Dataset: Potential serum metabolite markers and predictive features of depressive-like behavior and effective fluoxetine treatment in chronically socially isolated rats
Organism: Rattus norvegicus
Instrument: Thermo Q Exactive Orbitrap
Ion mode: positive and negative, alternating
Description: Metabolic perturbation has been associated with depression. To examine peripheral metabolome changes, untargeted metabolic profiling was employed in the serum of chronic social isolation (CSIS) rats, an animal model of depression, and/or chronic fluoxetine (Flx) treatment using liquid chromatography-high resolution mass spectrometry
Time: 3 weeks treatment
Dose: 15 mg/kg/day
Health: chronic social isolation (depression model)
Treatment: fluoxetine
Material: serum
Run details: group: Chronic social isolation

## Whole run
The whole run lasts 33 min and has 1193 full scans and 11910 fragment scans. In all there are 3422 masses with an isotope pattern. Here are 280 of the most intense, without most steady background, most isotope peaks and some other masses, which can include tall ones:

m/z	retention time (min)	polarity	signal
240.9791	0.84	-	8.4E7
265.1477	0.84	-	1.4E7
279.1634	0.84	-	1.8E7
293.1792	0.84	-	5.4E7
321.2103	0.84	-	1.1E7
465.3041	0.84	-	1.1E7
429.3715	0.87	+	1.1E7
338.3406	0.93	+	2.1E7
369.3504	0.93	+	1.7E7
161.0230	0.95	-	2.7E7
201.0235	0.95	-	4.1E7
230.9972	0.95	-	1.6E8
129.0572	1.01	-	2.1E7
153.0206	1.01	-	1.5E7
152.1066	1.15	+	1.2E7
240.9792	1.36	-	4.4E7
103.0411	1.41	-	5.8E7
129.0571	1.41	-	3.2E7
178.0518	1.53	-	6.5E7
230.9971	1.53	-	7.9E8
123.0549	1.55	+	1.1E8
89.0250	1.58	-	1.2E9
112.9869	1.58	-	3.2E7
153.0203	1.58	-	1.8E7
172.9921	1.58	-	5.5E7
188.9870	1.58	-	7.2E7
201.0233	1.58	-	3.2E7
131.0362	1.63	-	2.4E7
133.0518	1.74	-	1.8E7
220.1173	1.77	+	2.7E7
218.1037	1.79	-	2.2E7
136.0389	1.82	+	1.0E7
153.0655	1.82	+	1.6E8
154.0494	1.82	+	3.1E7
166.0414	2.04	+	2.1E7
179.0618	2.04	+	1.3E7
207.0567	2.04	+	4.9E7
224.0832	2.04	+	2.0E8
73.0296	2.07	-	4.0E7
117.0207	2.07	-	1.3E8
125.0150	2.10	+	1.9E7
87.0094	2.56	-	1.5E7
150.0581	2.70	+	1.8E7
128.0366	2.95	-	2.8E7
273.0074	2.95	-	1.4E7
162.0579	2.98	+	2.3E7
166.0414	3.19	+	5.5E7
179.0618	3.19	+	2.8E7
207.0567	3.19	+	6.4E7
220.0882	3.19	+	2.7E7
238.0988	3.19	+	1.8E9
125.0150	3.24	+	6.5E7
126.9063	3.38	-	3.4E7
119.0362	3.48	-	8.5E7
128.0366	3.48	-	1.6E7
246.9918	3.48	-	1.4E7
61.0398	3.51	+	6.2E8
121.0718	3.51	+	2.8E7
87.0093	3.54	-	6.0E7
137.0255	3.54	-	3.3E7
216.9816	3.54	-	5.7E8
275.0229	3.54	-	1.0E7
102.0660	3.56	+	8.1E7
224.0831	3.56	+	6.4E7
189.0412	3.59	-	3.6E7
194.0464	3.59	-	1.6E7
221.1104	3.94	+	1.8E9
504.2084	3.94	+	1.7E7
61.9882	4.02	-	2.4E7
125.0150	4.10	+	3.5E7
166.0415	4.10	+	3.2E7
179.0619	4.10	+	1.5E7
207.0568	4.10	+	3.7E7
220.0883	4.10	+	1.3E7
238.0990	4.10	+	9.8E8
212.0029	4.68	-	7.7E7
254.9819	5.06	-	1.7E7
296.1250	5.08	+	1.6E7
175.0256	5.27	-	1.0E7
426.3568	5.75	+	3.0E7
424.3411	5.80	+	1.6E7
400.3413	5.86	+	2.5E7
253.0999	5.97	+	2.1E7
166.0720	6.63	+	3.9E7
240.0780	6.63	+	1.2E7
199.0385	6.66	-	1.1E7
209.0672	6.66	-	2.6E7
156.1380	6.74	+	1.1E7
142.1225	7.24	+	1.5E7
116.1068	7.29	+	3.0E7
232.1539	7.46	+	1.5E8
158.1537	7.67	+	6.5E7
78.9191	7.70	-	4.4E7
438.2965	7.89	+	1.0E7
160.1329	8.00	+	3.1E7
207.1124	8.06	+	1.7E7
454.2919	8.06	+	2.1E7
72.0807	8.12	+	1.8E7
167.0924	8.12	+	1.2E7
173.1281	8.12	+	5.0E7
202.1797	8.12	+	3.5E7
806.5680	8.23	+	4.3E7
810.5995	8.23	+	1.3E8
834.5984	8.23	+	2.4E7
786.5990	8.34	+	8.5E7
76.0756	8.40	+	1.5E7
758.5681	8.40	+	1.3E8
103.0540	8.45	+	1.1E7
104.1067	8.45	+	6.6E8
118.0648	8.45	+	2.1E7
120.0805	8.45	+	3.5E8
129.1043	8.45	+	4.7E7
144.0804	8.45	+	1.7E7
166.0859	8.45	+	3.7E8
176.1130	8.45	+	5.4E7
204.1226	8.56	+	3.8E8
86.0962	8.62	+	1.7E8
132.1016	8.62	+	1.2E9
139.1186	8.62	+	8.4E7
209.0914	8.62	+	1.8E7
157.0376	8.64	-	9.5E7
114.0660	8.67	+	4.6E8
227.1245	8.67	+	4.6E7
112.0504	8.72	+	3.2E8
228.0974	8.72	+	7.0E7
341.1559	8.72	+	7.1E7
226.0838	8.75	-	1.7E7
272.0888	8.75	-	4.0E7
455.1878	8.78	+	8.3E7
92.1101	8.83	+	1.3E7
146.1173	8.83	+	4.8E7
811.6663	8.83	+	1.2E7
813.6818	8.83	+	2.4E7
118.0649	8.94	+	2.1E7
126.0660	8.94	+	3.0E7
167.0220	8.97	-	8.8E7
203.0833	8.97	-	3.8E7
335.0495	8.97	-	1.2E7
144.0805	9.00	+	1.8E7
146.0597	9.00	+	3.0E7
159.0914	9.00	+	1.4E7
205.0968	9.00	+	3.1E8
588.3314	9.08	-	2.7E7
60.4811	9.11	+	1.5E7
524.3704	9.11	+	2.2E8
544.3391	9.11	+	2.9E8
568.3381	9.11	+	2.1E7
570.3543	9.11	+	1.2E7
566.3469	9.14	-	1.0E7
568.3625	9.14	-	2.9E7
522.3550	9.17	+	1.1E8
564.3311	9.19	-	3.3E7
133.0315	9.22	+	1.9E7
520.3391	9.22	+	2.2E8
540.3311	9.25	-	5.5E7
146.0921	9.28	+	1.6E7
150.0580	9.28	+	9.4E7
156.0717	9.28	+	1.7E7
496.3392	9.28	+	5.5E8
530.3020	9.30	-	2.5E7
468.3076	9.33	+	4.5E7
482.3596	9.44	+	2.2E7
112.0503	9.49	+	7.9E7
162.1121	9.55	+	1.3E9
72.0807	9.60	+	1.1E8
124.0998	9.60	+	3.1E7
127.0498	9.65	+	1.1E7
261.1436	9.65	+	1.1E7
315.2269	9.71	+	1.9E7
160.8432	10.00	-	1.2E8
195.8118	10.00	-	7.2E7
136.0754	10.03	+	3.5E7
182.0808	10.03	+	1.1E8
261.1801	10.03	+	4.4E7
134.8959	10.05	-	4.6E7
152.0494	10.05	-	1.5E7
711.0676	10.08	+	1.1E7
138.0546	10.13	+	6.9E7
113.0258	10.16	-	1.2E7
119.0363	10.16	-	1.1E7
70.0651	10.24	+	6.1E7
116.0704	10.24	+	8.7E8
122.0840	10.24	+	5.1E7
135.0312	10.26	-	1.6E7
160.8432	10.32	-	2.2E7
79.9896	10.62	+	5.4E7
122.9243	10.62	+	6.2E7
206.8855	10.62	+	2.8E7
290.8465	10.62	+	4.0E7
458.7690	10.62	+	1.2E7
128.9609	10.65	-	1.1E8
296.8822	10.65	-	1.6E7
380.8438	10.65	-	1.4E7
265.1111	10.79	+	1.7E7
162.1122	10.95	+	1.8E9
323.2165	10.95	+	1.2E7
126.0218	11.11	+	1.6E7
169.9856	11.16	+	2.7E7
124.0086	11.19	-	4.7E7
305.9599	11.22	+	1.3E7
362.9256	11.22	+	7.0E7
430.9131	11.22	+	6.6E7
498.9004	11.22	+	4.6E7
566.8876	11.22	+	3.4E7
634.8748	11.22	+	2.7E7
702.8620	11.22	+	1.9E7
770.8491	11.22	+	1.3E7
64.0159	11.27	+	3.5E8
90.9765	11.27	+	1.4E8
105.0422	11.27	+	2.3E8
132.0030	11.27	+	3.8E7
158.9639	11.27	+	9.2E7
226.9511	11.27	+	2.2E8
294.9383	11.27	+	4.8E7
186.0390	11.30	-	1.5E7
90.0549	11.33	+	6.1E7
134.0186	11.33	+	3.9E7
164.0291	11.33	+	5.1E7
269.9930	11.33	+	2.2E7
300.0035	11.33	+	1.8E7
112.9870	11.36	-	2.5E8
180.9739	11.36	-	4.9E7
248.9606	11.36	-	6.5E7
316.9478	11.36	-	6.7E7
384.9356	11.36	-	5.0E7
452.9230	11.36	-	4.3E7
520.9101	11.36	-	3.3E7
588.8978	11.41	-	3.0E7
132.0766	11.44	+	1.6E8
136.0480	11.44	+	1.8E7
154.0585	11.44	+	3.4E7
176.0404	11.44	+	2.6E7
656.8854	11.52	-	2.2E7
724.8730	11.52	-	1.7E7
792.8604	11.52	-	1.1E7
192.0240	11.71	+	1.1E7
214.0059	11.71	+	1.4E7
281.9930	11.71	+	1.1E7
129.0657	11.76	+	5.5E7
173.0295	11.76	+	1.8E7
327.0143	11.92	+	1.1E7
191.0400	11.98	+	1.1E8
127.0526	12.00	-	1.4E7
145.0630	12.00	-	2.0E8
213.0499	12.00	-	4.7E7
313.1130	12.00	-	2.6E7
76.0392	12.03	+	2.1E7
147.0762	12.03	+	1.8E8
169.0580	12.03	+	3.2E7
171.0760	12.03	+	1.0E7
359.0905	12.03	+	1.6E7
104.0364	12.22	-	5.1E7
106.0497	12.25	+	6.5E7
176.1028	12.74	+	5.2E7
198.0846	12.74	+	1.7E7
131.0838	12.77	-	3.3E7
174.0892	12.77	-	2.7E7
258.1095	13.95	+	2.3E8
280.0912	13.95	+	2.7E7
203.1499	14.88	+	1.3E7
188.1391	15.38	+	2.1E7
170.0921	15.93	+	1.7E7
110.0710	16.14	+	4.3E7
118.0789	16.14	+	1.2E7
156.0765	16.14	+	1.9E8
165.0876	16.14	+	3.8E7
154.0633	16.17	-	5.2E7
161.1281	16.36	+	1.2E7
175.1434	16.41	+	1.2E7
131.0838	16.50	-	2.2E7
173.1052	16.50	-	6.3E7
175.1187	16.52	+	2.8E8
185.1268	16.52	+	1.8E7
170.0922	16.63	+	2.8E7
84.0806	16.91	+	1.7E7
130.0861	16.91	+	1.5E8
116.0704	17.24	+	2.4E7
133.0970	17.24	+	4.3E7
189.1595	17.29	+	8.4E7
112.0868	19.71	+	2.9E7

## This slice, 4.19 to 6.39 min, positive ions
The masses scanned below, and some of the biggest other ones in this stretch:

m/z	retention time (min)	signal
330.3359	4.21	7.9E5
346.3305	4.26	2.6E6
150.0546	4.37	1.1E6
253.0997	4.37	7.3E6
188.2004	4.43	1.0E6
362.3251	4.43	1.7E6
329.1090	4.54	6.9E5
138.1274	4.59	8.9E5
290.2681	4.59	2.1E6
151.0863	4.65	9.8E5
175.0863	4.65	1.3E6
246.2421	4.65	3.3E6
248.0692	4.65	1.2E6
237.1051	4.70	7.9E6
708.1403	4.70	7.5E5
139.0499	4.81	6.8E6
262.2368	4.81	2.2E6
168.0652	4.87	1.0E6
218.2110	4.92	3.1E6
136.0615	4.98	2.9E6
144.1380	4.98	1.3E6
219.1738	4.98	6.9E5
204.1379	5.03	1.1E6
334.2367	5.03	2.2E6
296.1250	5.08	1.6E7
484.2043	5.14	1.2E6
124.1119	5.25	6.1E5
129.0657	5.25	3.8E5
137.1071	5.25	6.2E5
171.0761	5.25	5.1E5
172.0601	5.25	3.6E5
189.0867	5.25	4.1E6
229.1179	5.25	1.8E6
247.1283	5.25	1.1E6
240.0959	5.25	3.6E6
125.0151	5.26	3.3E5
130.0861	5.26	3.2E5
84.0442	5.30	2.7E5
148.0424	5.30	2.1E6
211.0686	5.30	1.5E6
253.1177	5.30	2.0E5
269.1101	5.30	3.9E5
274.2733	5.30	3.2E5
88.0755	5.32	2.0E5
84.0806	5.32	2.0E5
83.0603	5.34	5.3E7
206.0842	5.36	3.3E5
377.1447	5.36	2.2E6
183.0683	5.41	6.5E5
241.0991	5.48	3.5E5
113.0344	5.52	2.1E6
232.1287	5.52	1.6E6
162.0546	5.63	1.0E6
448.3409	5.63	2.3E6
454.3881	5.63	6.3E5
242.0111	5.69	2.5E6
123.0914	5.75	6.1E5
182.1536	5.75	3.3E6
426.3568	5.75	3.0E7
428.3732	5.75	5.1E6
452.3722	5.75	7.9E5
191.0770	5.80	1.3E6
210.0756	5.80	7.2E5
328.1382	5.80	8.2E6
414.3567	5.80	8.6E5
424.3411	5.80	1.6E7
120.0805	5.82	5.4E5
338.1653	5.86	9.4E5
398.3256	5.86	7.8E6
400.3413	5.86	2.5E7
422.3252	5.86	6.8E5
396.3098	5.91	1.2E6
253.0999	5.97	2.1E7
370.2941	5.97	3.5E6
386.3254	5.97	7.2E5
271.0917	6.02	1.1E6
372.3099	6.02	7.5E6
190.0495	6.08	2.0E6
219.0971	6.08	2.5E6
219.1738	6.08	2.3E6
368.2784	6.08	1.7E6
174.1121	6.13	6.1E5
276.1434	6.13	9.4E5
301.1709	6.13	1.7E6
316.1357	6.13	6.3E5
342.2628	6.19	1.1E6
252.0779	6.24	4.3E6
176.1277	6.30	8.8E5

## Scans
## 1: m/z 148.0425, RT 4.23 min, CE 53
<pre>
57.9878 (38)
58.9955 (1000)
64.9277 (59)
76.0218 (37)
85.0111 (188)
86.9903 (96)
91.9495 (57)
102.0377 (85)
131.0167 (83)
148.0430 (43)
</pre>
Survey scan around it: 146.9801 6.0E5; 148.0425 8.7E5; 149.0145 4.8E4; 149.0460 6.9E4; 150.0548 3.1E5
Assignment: The ion is C5H10NO2S+. Likely class: Carboxylic acids and derivatives.
Peak formulas, by exact mass:
58.9955 C2H3S+ loss of C3H7NO2
85.0111 C4H5S+ loss of CH5NO2
86.9903 C3H3OS+ loss of C2H7NO
102.0377 C4H8NS+ loss of CH2O2
131.0167 C5H7O2S+ loss of NH3
148.0430 C5H10NO2S+ precursor

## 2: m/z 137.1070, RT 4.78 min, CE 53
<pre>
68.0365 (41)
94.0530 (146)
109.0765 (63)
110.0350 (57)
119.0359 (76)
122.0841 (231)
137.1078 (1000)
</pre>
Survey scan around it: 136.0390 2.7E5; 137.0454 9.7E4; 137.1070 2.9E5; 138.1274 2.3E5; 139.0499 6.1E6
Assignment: C8H13N2+; most likely C8H12N2 as [M+H]+. No structure assigned.
Structure candidates for C8H12N2 [M+H]+, most likely first:
0.47 2,3-Diethylpyrazine, CCc1nccnc1CC
0.14 2,6-Diethylpyrazine, CCc1cncc(CC)n1
0.10 2,5-diethylpyrazine, CCc1cnc(CC)cn1
0.29 none of these
Peak formulas, by exact mass:
94.0530 C5H6N2+•
109.0765 C6H9N2+ loss of C2H4
122.0841 C7H10N2+•
137.1078 C8H13N2+ precursor

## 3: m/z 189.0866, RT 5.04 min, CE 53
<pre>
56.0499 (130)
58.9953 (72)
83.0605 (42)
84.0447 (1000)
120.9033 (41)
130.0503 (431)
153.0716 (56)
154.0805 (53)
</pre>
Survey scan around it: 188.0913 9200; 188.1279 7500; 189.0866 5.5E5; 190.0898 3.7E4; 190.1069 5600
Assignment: [M+H]+ of C7H12N2O4; best candidate, uncertain: Aceglutamide, CC(=O)NC(CCC(N)=O)C(=O)O.
Structure candidates for C7H12N2O4 [M+H]+, most likely first:
0.67 Aceglutamide, CC(=O)NC(CCC(N)=O)C(=O)O
0.33 none of these
Peak formulas, by exact mass:
56.0499 C3H6N+ loss of C4H7NO4
83.0605 C4H7N2+ loss of C3H6O4
84.0447 C4H6NO+ loss of C3H7NO3
130.0503 C5H8NO3+ loss of C2H5NO

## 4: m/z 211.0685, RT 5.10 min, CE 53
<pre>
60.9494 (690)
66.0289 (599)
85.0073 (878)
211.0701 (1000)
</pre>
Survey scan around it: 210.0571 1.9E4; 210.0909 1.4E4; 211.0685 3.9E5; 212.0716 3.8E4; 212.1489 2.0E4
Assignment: Appears at about the same time as scan 3, and the two masses fit one molecule, C7H12N2O4, as [M+H]+ there and [M+Na]+ here. That would make the ion C7H12N2NaO4+.

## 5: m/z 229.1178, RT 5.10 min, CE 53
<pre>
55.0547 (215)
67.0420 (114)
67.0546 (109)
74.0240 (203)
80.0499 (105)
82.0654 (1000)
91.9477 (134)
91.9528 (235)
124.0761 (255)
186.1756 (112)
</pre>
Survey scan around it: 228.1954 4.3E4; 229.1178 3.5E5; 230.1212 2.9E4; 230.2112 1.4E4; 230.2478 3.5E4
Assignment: The ion is C10H17N2O4+. Likely class: Carboxylic acids and derivatives.
Peak formulas, by exact mass:
55.0547 C4H7+ loss of C6H10N2O4
67.0546 C5H7+ loss of C5H10N2O4
74.0240 C2H4NO2+ loss of C8H13NO2
80.0499 C5H6N+ loss of C5H11NO4
82.0654 C5H8N+ loss of C5H9NO4
124.0761 C7H10NO+ loss of C3H7NO3

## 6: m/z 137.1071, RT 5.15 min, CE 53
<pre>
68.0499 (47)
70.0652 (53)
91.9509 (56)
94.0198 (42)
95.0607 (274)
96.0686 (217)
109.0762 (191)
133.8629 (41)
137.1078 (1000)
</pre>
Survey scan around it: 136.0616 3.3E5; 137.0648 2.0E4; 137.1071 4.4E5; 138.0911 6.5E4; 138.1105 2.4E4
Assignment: The ion is C8H13N2+.
Peak formulas, by exact mass:
68.0499 C4H6N+ loss of C4H7N
70.0652 C4H8N+ loss of C4H5N
95.0607 C5H7N2+ loss of C3H6
109.0762 C6H9N2+ loss of C2H4
137.1078 C8H13N2+ precursor

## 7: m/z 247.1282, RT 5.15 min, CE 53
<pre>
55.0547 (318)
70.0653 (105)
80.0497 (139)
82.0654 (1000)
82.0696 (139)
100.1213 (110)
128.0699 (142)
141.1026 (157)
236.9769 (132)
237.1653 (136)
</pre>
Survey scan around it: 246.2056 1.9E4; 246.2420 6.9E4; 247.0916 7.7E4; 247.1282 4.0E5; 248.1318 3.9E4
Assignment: C10H19N2O5+; most likely C10H18N2O5 as [M+H]+. No structure assigned. Likely class: Carboxylic acids and derivatives.
Peak formulas, by exact mass:
55.0547 C4H7+ loss of C6H12N2O5
70.0653 C4H8N+ loss of C6H11NO5
80.0497 C5H6N+ loss of C5H13NO5
82.0654 C5H8N+ loss of C5H11NO5
141.1026 C7H13N2O+ loss of C3H6O4

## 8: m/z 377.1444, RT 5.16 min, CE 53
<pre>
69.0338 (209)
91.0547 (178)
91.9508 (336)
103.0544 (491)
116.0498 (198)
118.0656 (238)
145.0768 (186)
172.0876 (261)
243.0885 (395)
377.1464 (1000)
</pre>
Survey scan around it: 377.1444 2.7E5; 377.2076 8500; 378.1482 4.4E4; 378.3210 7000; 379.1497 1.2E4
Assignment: Likely Riboflavin, Cc1cc2nc3c(=O)[nH]c(=O)nc-3n(CC(O)C(O)C(O)CO)c2cc1C (C17H20N4O6, [M+H]+). Likely class: Pteridines and derivatives.
Structure candidates for C17H20N4O6 [M+H]+, most likely first:
0.83 Riboflavin, Cc1cc2nc3c(=O)[nH]c(=O)nc-3n(CC(O)C(O)C(O)CO)c2cc1C
0.17 none of these
Peak formulas, by exact mass:
69.0338 C4H5O+
91.0547 C7H7+
103.0544 C8H7+
116.0498 C8H6N+
118.0656 C8H8N+
145.0768 C9H9N2+
172.0876 C10H10N3+
243.0885 C12H11N4O2+ (*n1c2nc(=O)[nH]c(=O)c-2nc2cc(C)c(C)cc21)
377.1464 C17H21N4O6+ precursor

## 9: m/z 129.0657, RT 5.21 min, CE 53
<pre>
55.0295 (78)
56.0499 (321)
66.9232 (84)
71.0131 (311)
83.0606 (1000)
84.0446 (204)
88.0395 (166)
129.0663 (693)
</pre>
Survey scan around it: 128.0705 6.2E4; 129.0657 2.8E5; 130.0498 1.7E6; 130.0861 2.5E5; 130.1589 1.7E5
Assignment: C5H9N2O2+; most likely C5H8N2O2 as [M+H]+. No structure assigned.
Structure candidates for C5H8N2O2 [M+H]+, most likely first:
0.08 1,2,5,6-tetrahydropyrimidine-6-carboxylic acid, O=C(O)C1CC=NCN1
0.06 2-methyl-4,5-dihydro-1H-imidazole-5-carboxylic acid, CC1=NCC(C(=O)O)N1
0.86 none of these
Peak formulas, by exact mass:
55.0295 C2H3N2+ loss of C3H6O2
56.0499 C3H6N+ loss of C2H3NO2
71.0131 C3H3O2+ loss of C2H6N2
83.0606 C4H7N2+ loss of CH2O2
84.0446 C4H6NO+ loss of CH3NO
88.0395 C3H6NO2+ loss of C2H3N
129.0663 C5H9N2O2+ precursor

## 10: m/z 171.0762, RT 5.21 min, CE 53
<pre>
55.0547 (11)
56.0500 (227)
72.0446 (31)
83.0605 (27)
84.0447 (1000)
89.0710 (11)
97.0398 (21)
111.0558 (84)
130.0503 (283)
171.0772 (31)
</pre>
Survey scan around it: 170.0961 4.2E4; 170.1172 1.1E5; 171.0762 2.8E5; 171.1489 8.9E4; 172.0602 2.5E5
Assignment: Comes out with scan 3, and the two masses fit one molecule, C7H12N2O4, as [M+H]+ there and [M+H-H2O]+ here. That would make the ion C7H11N2O3+.
Structure candidates, most likely first:
0.09 Aceglutamide, CC(=O)NC(CCC(N)=O)C(=O)O as [M+H-H2O]+
0.08 CC(=O)NC(=O)C1CCC(=O)N1 as [M+H]+ (in silico)
0.83 none of these
Peak formulas, by exact mass:
56.0500 C3H6N+ loss of C4H5NO3
84.0447 C4H6NO+ loss of C3H5NO2
111.0558 C5H7N2O+ loss of C2H4O2
130.0503 C5H8NO3+ loss of C2H3N
171.0772 C7H11N2O3+ precursor

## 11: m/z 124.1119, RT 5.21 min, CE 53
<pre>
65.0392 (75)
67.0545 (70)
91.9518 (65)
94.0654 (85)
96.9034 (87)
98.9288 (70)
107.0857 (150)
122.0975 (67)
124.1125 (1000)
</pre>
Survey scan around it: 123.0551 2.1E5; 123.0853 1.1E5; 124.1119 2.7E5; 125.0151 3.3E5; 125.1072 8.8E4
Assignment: The ion is C8H14N+.
Structure candidates for C8H13N [M+H]+, most likely first:
0.11 2,4-bis(ethenyl)pyrrolidine, C=CC1CNC(C=C)C1
0.04 6-azatricyclo[5.2.0.02,5]nonane, C1CC2C1NC1CCC12
0.85 none of these
Peak formulas, by exact mass:
65.0392 C5H5+ loss of C3H9N
67.0545 C5H7+ loss of C3H7N
94.0654 C6H8N+ loss of C2H6
107.0857 C8H11+ loss of NH3
124.1125 C8H14N+ precursor

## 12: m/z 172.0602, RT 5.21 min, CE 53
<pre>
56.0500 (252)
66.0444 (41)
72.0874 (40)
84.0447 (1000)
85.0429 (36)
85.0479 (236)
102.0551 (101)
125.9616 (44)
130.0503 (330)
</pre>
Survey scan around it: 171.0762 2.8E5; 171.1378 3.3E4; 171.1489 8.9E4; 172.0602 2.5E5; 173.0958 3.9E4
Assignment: The ion is C7H10NO4+.
Peak formulas, by exact mass:
56.0500 C3H6N+ loss of C4H4O4
84.0447 C4H6NO+ loss of C3H4O3
102.0551 C4H8NO2+ loss of C3H2O2
130.0503 C5H8NO3+ loss of C2H2O

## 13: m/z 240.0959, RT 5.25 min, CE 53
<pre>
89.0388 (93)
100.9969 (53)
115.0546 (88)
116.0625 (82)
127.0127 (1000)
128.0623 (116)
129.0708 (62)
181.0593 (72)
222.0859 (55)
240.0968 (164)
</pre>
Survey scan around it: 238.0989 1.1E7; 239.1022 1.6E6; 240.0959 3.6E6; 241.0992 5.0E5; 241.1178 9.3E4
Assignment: The ion is C13H17ClNO+. The selected precursor is its M+2 isotope peak.

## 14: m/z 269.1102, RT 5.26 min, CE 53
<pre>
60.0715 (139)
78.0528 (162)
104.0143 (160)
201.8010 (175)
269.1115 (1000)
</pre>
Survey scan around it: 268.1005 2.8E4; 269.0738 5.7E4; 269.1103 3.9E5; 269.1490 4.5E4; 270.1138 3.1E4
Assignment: Appears at about the same time as scan 7, and the two masses fit one molecule, C10H18N2O5, as [M+H]+ there and [M+Na]+ here. The ion is then C10H18N2NaO5+.

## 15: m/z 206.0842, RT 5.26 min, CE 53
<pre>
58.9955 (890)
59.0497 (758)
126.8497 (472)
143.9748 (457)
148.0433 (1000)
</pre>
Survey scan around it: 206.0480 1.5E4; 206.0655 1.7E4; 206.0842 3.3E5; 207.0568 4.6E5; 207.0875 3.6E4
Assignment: Ion formula probably C8H16NO3S+.
Peak formulas, by exact mass:
58.9955 C2H3S+ loss of C6H13NO3
59.0497 C3H7O+ loss of C5H9NO2S
148.0433 C5H10NO2S+ loss of C3H6O

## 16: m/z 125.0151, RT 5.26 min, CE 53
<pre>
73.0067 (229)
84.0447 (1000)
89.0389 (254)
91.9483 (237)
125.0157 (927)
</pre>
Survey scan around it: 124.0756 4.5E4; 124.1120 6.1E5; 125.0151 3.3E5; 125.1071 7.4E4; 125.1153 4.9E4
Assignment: Ion formula probably C7H6Cl+. A better scan would help confirm this.

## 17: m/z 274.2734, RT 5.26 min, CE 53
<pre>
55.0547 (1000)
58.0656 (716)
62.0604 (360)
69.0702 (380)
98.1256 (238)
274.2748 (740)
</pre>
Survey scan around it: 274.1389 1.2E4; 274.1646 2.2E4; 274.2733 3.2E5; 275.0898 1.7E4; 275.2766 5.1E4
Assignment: Ion formula probably C16H36NO2+.
Peak formulas, by exact mass:
55.0547 C4H7+
58.0656 C3H8N+
62.0604 C2H8NO+
69.0702 C5H9+
274.2748 C16H36NO2+ precursor

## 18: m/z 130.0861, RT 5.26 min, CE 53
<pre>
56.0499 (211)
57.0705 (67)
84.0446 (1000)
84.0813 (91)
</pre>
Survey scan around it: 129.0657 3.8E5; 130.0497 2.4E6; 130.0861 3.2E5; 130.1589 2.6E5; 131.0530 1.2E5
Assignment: [M+H]+ of C6H11NO2; best candidate, uncertain: Pipecolic acid, O=C(O)C1CCCCN1. The spectrum may be mixed.
Structure candidates for C6H11NO2 [M+H]+, most likely first:
0.65 Pipecolic acid, O=C(O)C1CCCCN1
0.35 none of these
Peak formulas, by exact mass:
56.0499 C3H6N+ loss of C3H6O2
57.0705 C4H9+ loss of C2H3NO2
84.0446 C4H6NO+ loss of C2H6O
84.0813 C5H10N+ loss of CH2O2

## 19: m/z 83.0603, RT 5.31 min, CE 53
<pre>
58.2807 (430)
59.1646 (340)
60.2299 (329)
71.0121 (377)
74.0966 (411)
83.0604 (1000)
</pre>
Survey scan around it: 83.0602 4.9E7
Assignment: The ion is C4H7N2+. A better scan would help confirm this. Some main peaks are unassigned, so the spectrum may be mixed.

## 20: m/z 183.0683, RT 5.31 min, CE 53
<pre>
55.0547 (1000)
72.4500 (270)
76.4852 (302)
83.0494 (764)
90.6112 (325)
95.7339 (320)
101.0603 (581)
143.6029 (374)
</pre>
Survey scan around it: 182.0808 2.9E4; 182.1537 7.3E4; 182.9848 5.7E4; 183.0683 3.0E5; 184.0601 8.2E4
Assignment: Ion formula probably C6H15O4S+.
Peak formulas, by exact mass:
55.0547 C4H7+
83.0494 C5H7O+
101.0603 C5H9O2+

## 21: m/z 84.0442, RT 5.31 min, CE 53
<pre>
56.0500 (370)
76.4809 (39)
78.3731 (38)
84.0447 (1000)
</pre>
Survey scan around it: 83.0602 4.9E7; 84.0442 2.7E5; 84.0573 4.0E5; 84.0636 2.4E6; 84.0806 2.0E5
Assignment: C4H6NO+; most likely C4H5NO as [M+H]+. No structure assigned. A better scan would help confirm this. The spectrum may be mixed.
Peak formulas, by exact mass:
56.0500 C3H6N+ loss of CO
84.0447 C4H6NO+ precursor

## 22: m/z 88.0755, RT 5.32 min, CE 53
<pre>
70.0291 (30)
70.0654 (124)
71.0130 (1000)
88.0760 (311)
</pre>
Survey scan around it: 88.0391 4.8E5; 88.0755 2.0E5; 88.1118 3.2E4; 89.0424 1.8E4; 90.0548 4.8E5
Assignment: The ion is C4H10NO+. A better scan would help confirm this. Some main peaks are unassigned, so the spectrum may be mixed. The spectrum may be mixed.

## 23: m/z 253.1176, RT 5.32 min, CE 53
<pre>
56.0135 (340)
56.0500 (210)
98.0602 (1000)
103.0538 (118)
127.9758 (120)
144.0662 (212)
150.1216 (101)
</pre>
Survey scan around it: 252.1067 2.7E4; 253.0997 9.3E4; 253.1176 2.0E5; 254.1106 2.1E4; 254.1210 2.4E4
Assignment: Ion formula probably C12H17N2O4+.
Peak formulas, by exact mass:
56.0135 C2H2NO+ loss of C10H15NO3
56.0500 C3H6N+ loss of C9H11NO4
98.0602 C5H8NO+ loss of C7H9NO3
103.0538 C8H7+ loss of C4H10N2O4
144.0662 C6H10NO3+ loss of C6H7NO

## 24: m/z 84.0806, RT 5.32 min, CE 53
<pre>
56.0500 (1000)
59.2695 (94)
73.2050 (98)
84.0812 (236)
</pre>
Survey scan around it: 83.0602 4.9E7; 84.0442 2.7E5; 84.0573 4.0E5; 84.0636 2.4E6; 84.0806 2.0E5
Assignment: C5H10N+; most likely C5H9N as [M+H]+. No structure assigned. A better scan would help confirm this. The spectrum may be mixed.
Structure candidates for C5H9N [M+H]+, most likely first:
0.29 Pentanenitrile, CCCCC#N
0.06 2-Methylbutyronitrile, CCC(C)C#N
0.03 1-methyl-1-azaspiro[2.2]pentane, CN1CC12CC2
0.62 none of these
Peak formulas, by exact mass:
56.0500 C3H6N+ loss of C2H4
84.0812 C5H10N+ precursor

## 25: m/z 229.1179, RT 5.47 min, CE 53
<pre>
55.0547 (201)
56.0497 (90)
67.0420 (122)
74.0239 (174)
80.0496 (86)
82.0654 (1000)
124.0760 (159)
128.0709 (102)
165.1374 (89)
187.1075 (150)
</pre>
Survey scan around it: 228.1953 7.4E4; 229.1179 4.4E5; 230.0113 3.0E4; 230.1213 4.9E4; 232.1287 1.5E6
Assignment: The ion is C10H17N2O4+.
Peak formulas, by exact mass:
55.0547 C4H7+ loss of C6H10N2O4
56.0497 C3H6N+ loss of C7H11NO4
74.0239 C2H4NO2+ loss of C8H13NO2
80.0496 C5H6N+ loss of C5H11NO4
82.0654 C5H8N+ loss of C5H9NO4
124.0760 C7H10NO+ loss of C3H7NO3
128.0709 C6H10NO2+ loss of C4H7NO2
187.1075 C8H15N2O3+ loss of C2H2O

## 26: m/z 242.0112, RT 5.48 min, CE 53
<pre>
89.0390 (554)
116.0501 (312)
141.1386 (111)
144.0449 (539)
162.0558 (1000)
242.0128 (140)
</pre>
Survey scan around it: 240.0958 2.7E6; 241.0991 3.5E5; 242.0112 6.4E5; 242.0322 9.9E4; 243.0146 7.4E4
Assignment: C9H8NO5S+; most likely C9H7NO5S as [M+H]+. No structure assigned.
Structure candidates for C9H7NO5S [M+H]+, most likely first:
0.07 2,8-Quinolinediol 2-sulfate, O=S(=O)(O)Oc1ccc2cccc(O)c2n1
0.04 O=S(=O)(O)Oc1cc(O)c2ccccc2n1 (in silico)
0.89 none of these
Peak formulas, by exact mass:
89.0390 C7H5+ loss of C2H3NO5S
116.0501 C8H6N+ loss of CH2O5S
144.0449 C9H6NO+ loss of H2O4S
162.0558 C9H8NO2+ loss of SO3
242.0128 C9H8NO5S+ precursor

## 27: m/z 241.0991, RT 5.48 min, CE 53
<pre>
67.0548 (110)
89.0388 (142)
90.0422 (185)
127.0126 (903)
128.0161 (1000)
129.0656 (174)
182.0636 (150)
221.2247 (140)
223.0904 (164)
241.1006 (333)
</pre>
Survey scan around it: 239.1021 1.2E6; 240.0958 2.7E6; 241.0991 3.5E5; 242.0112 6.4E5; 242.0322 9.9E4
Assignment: Precursor loses H2O to 223.0904. No formula scored well. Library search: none.

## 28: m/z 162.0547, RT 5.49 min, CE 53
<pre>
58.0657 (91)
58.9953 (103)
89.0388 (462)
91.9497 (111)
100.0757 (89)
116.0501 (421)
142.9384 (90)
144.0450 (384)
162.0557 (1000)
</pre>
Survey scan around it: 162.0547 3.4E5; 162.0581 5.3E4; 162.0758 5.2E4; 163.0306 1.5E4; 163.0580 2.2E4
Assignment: The ion is C9H8NO2+.
Peak formulas, by exact mass:
89.0388 C7H5+ loss of C2H3NO2
116.0501 C8H6N+ loss of CH2O2
144.0450 C9H6NO+ loss of H2O
162.0557 C9H8NO2+ precursor

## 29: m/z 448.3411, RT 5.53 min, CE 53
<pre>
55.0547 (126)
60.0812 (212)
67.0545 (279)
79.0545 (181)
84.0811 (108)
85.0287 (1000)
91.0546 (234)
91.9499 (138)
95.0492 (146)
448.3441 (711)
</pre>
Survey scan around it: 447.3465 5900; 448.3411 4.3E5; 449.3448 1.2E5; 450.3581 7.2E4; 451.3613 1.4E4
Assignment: C27H45NO4, [M+H]+: CAR 20:4 or an isomer (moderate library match).
Peak formulas, by exact mass:
55.0547 C4H7+
60.0812 C3H10N+
67.0545 C5H7+
79.0545 C6H7+
84.0811 C5H10N+
85.0287 C4H5O2+
91.0546 C7H7+
448.3441 C27H46NO4+ precursor

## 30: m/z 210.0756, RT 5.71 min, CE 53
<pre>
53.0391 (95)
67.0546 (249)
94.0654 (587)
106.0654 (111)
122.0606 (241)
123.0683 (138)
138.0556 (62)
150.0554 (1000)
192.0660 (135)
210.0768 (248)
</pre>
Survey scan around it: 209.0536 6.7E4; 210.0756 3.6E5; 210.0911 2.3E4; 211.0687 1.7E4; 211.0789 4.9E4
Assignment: C10H12NO4+; most likely C10H11NO4 as [M+H]+. No structure assigned. Likely class: Pyridines and derivatives.
Structure candidates for C10H11NO4 [M+H]+, most likely first:
0.17 (4-formyl-5-hydroxy-6-methyl-3-pyridinyl)methyl acetate, CC(=O)OCc1cnc(C)c(O)c1C=O (in silico)
0.05 3-(4-formyl-5-hydroxy-6-methyl-3-pyridinyl)propanoic acid, Cc1ncc(CCC(=O)O)c(C=O)c1O
0.78 none of these
Peak formulas, by exact mass:
53.0391 C4H5+ loss of C6H7NO4
67.0546 C5H7+ loss of C5H5NO4
94.0654 C6H8N+ loss of C4H4O4
106.0654 C7H8N+ loss of C3H4O4
122.0606 C7H8NO+ loss of C3H4O3
123.0683 C7H9NO+•
138.0556 C7H8NO2+ loss of C3H4O2
150.0554 C8H8NO2+ loss of C2H4O2
192.0660 C10H10NO3+ loss of H2O
210.0768 C10H12NO4+ precursor

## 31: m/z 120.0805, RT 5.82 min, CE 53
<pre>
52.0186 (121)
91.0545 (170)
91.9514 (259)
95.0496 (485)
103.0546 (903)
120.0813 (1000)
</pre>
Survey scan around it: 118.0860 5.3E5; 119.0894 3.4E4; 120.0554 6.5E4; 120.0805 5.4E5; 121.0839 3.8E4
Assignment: The ion is C8H10N+.
Peak formulas, by exact mass:
52.0186 C3H2N+ loss of C5H8
91.0545 C7H7+ loss of CH3N
103.0546 C8H7+ loss of NH3
120.0813 C8H10N+ precursor

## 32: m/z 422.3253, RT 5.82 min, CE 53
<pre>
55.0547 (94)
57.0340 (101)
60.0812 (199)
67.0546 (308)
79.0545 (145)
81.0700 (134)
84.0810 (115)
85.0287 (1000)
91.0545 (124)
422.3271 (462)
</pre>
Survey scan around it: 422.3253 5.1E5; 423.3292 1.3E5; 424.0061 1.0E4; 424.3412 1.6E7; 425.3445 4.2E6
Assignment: The ion is C25H44NO4+. A better scan would help confirm this.
Peak formulas, by exact mass:
55.0547 C4H7+
57.0340 C3H5O+
60.0812 C3H10N+
67.0546 C5H7+
79.0545 C6H7+
81.0700 C6H9+
84.0810 C5H10N+
85.0287 C4H5O2+
91.0545 C7H7+
422.3271 C25H44NO4+ precursor

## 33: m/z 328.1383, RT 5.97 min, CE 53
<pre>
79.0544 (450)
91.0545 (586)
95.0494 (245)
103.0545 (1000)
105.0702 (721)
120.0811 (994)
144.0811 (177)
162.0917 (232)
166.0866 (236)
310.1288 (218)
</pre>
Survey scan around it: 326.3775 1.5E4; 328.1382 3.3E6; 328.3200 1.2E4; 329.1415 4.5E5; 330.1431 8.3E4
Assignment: C15H22NO7+; most likely C15H21NO7 as [M+H]+. No structure assigned.
Structure candidates for C15H21NO7 [M+H]+, most likely first:
0.13 O=CC(NC(Cc1ccccc1)C(=O)O)C(O)C(O)C(O)CO
0.05 O=C(O)C(Cc1ccccc1)NC1OC(CO)C(O)C(O)C1O (in silico)
0.82 none of these
Peak formulas, by exact mass:
79.0544 C6H7+
91.0545 C7H7+
95.0494 C6H7O+
103.0545 C8H7+
105.0702 C8H9+
120.0811 C8H10N+
144.0811 C10H10N+ loss of C5H12O7
162.0917 C10H12NO+ loss of C5H10O6
166.0866 C9H12NO2+ loss of C6H10O5
310.1288 C15H20NO6+ loss of H2O

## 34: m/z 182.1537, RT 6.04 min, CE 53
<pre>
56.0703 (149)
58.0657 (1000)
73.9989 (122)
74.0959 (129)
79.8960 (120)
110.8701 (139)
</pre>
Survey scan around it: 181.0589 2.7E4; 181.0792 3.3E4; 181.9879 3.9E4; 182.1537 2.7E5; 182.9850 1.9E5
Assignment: The ion is C11H20NO+.
Peak formulas, by exact mass:
58.0657 C3H8N+ loss of C8H12O
74.0959 C4H12N+ loss of C7H8O

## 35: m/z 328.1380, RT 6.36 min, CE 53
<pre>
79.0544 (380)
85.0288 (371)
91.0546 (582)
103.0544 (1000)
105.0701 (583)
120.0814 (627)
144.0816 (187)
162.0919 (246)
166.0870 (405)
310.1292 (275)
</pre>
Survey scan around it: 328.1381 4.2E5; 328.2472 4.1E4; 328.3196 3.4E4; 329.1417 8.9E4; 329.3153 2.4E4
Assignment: C15H22NO7+; most likely C15H21NO7 as [M+H]+. No structure assigned.
Structure candidates for C15H21NO7 [M+H]+, most likely first:
0.13 O=CC(NC(Cc1ccccc1)C(=O)O)C(O)C(O)C(O)CO
0.05 O=C(O)C(Cc1ccccc1)NC1OC(CO)C(O)C(O)C1O (in silico)
0.82 none of these
Peak formulas, by exact mass:
79.0544 C6H7+
85.0288 C4H5O2+
91.0546 C7H7+
103.0544 C8H7+
105.0701 C8H9+
120.0814 C8H10N+
144.0816 C10H10N+ loss of C5H12O7
162.0919 C10H12NO+ loss of C5H10O6
166.0870 C9H12NO2+ loss of C6H10O5
310.1292 C15H20NO6+ loss of H2O

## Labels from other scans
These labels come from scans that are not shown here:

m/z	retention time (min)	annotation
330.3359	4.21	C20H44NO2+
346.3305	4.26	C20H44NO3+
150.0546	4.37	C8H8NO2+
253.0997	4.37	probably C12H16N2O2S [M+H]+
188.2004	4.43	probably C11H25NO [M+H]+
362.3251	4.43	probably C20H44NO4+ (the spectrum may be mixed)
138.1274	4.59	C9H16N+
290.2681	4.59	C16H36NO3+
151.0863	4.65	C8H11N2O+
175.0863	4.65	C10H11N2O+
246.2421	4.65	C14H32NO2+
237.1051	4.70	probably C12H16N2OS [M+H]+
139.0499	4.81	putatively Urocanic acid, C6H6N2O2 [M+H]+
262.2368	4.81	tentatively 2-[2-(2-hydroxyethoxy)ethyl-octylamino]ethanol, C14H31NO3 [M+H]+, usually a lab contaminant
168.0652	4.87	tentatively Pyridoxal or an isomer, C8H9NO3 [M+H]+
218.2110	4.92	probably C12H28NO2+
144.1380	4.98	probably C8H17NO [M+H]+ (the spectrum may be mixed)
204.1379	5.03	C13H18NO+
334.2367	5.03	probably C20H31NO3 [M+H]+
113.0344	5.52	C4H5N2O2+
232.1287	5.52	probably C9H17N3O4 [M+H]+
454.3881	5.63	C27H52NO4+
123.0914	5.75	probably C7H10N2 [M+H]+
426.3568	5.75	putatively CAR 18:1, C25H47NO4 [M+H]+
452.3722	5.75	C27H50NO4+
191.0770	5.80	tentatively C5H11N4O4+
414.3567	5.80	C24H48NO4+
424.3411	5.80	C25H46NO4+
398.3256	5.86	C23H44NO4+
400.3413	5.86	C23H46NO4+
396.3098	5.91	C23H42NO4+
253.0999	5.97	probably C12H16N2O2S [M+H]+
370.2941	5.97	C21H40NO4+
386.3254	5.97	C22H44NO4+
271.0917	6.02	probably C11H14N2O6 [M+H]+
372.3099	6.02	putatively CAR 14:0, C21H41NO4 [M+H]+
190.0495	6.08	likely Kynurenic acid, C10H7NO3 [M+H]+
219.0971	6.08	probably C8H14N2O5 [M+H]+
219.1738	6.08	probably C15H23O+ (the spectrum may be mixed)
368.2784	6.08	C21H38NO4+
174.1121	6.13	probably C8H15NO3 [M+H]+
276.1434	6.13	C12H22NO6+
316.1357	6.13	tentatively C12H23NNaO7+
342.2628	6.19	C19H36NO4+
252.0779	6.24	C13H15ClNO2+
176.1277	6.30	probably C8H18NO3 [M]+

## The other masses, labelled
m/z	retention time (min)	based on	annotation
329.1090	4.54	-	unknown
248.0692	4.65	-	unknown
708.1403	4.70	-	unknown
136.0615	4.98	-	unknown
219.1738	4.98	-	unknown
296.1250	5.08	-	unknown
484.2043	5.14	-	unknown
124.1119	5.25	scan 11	C8H14N+
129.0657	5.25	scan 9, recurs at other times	probably C5H8N2O2 [M+H]+ (perhaps background, or a peak's tail)
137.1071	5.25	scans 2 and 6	probably C8H12N2 [M+H]+
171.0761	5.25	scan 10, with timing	probably [M+H-H2O]+ of the molecule that gives 189.0867 (tentatively Aceglutamide)
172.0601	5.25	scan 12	C7H10NO4+
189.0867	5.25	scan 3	tentatively Aceglutamide, C7H12N2O4 [M+H]+
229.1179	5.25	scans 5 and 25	C10H17N2O4+
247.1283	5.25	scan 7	probably C10H18N2O5 [M+H]+
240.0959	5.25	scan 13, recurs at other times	perhaps an isotope peak of C13H17ClNO+ (perhaps background, or a peak's tail)
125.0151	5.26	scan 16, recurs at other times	tentatively C7H6Cl+ (perhaps background, or a peak's tail)
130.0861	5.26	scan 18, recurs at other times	tentatively Pipecolic acid, C6H11NO2 [M+H]+ (the spectrum may be mixed) (perhaps background, or a peak's tail)
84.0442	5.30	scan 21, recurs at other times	probably C4H5NO [M+H]+ (the spectrum may be mixed) (perhaps background, or a peak's tail)
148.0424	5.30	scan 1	C5H10NO2S+
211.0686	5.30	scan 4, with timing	probably [M+Na]+ of the molecule that gives 189.0867 (tentatively Aceglutamide)
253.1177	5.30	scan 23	tentatively C12H17N2O4+
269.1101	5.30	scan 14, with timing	probably [M+Na]+ of the molecule that gives 247.1283 (C10H18N2O5)
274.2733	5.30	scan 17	tentatively C16H36NO2+
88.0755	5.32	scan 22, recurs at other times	probably C4H10NO+ (the spectrum may be mixed) (perhaps background, or a peak's tail)
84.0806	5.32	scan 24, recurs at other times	probably C5H9N [M+H]+ (the spectrum may be mixed) (perhaps background, or a peak's tail)
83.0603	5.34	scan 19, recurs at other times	probably C4H7N2+ (the spectrum may be mixed) (perhaps background, or a peak's tail)
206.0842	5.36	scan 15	tentatively C8H16NO3S+
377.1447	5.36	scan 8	likely Riboflavin, C17H20N4O6 [M+H]+
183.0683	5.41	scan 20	tentatively C6H15O4S+
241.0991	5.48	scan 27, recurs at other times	unknown (perhaps background, or a peak's tail)
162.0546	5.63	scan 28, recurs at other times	C9H8NO2+ (perhaps background, or a peak's tail)
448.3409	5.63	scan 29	tentatively CAR 20:4 or an isomer, C27H45NO4 [M+H]+
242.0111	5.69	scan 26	probably C9H7NO5S [M+H]+
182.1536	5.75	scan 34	C11H20NO+
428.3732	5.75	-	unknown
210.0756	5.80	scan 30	probably C10H11NO4 [M+H]+
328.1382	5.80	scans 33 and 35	probably C15H21NO7 [M+H]+
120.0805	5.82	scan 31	C8H10N+
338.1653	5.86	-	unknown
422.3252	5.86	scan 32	probably C25H44NO4+
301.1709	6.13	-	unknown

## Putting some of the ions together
- At 5.25 min, 3 masses probably come from one molecule, tentatively Aceglutamide (C7H12N2O4): 189.0867 [M+H]+, 211.0686 [M+Na]+ and 171.0761 [M+H-H2O]+.
- At 5.25 min, 2 masses probably come from one molecule, C10H18N2O5: 247.1283 [M+H]+ and 269.1101 [M+Na]+.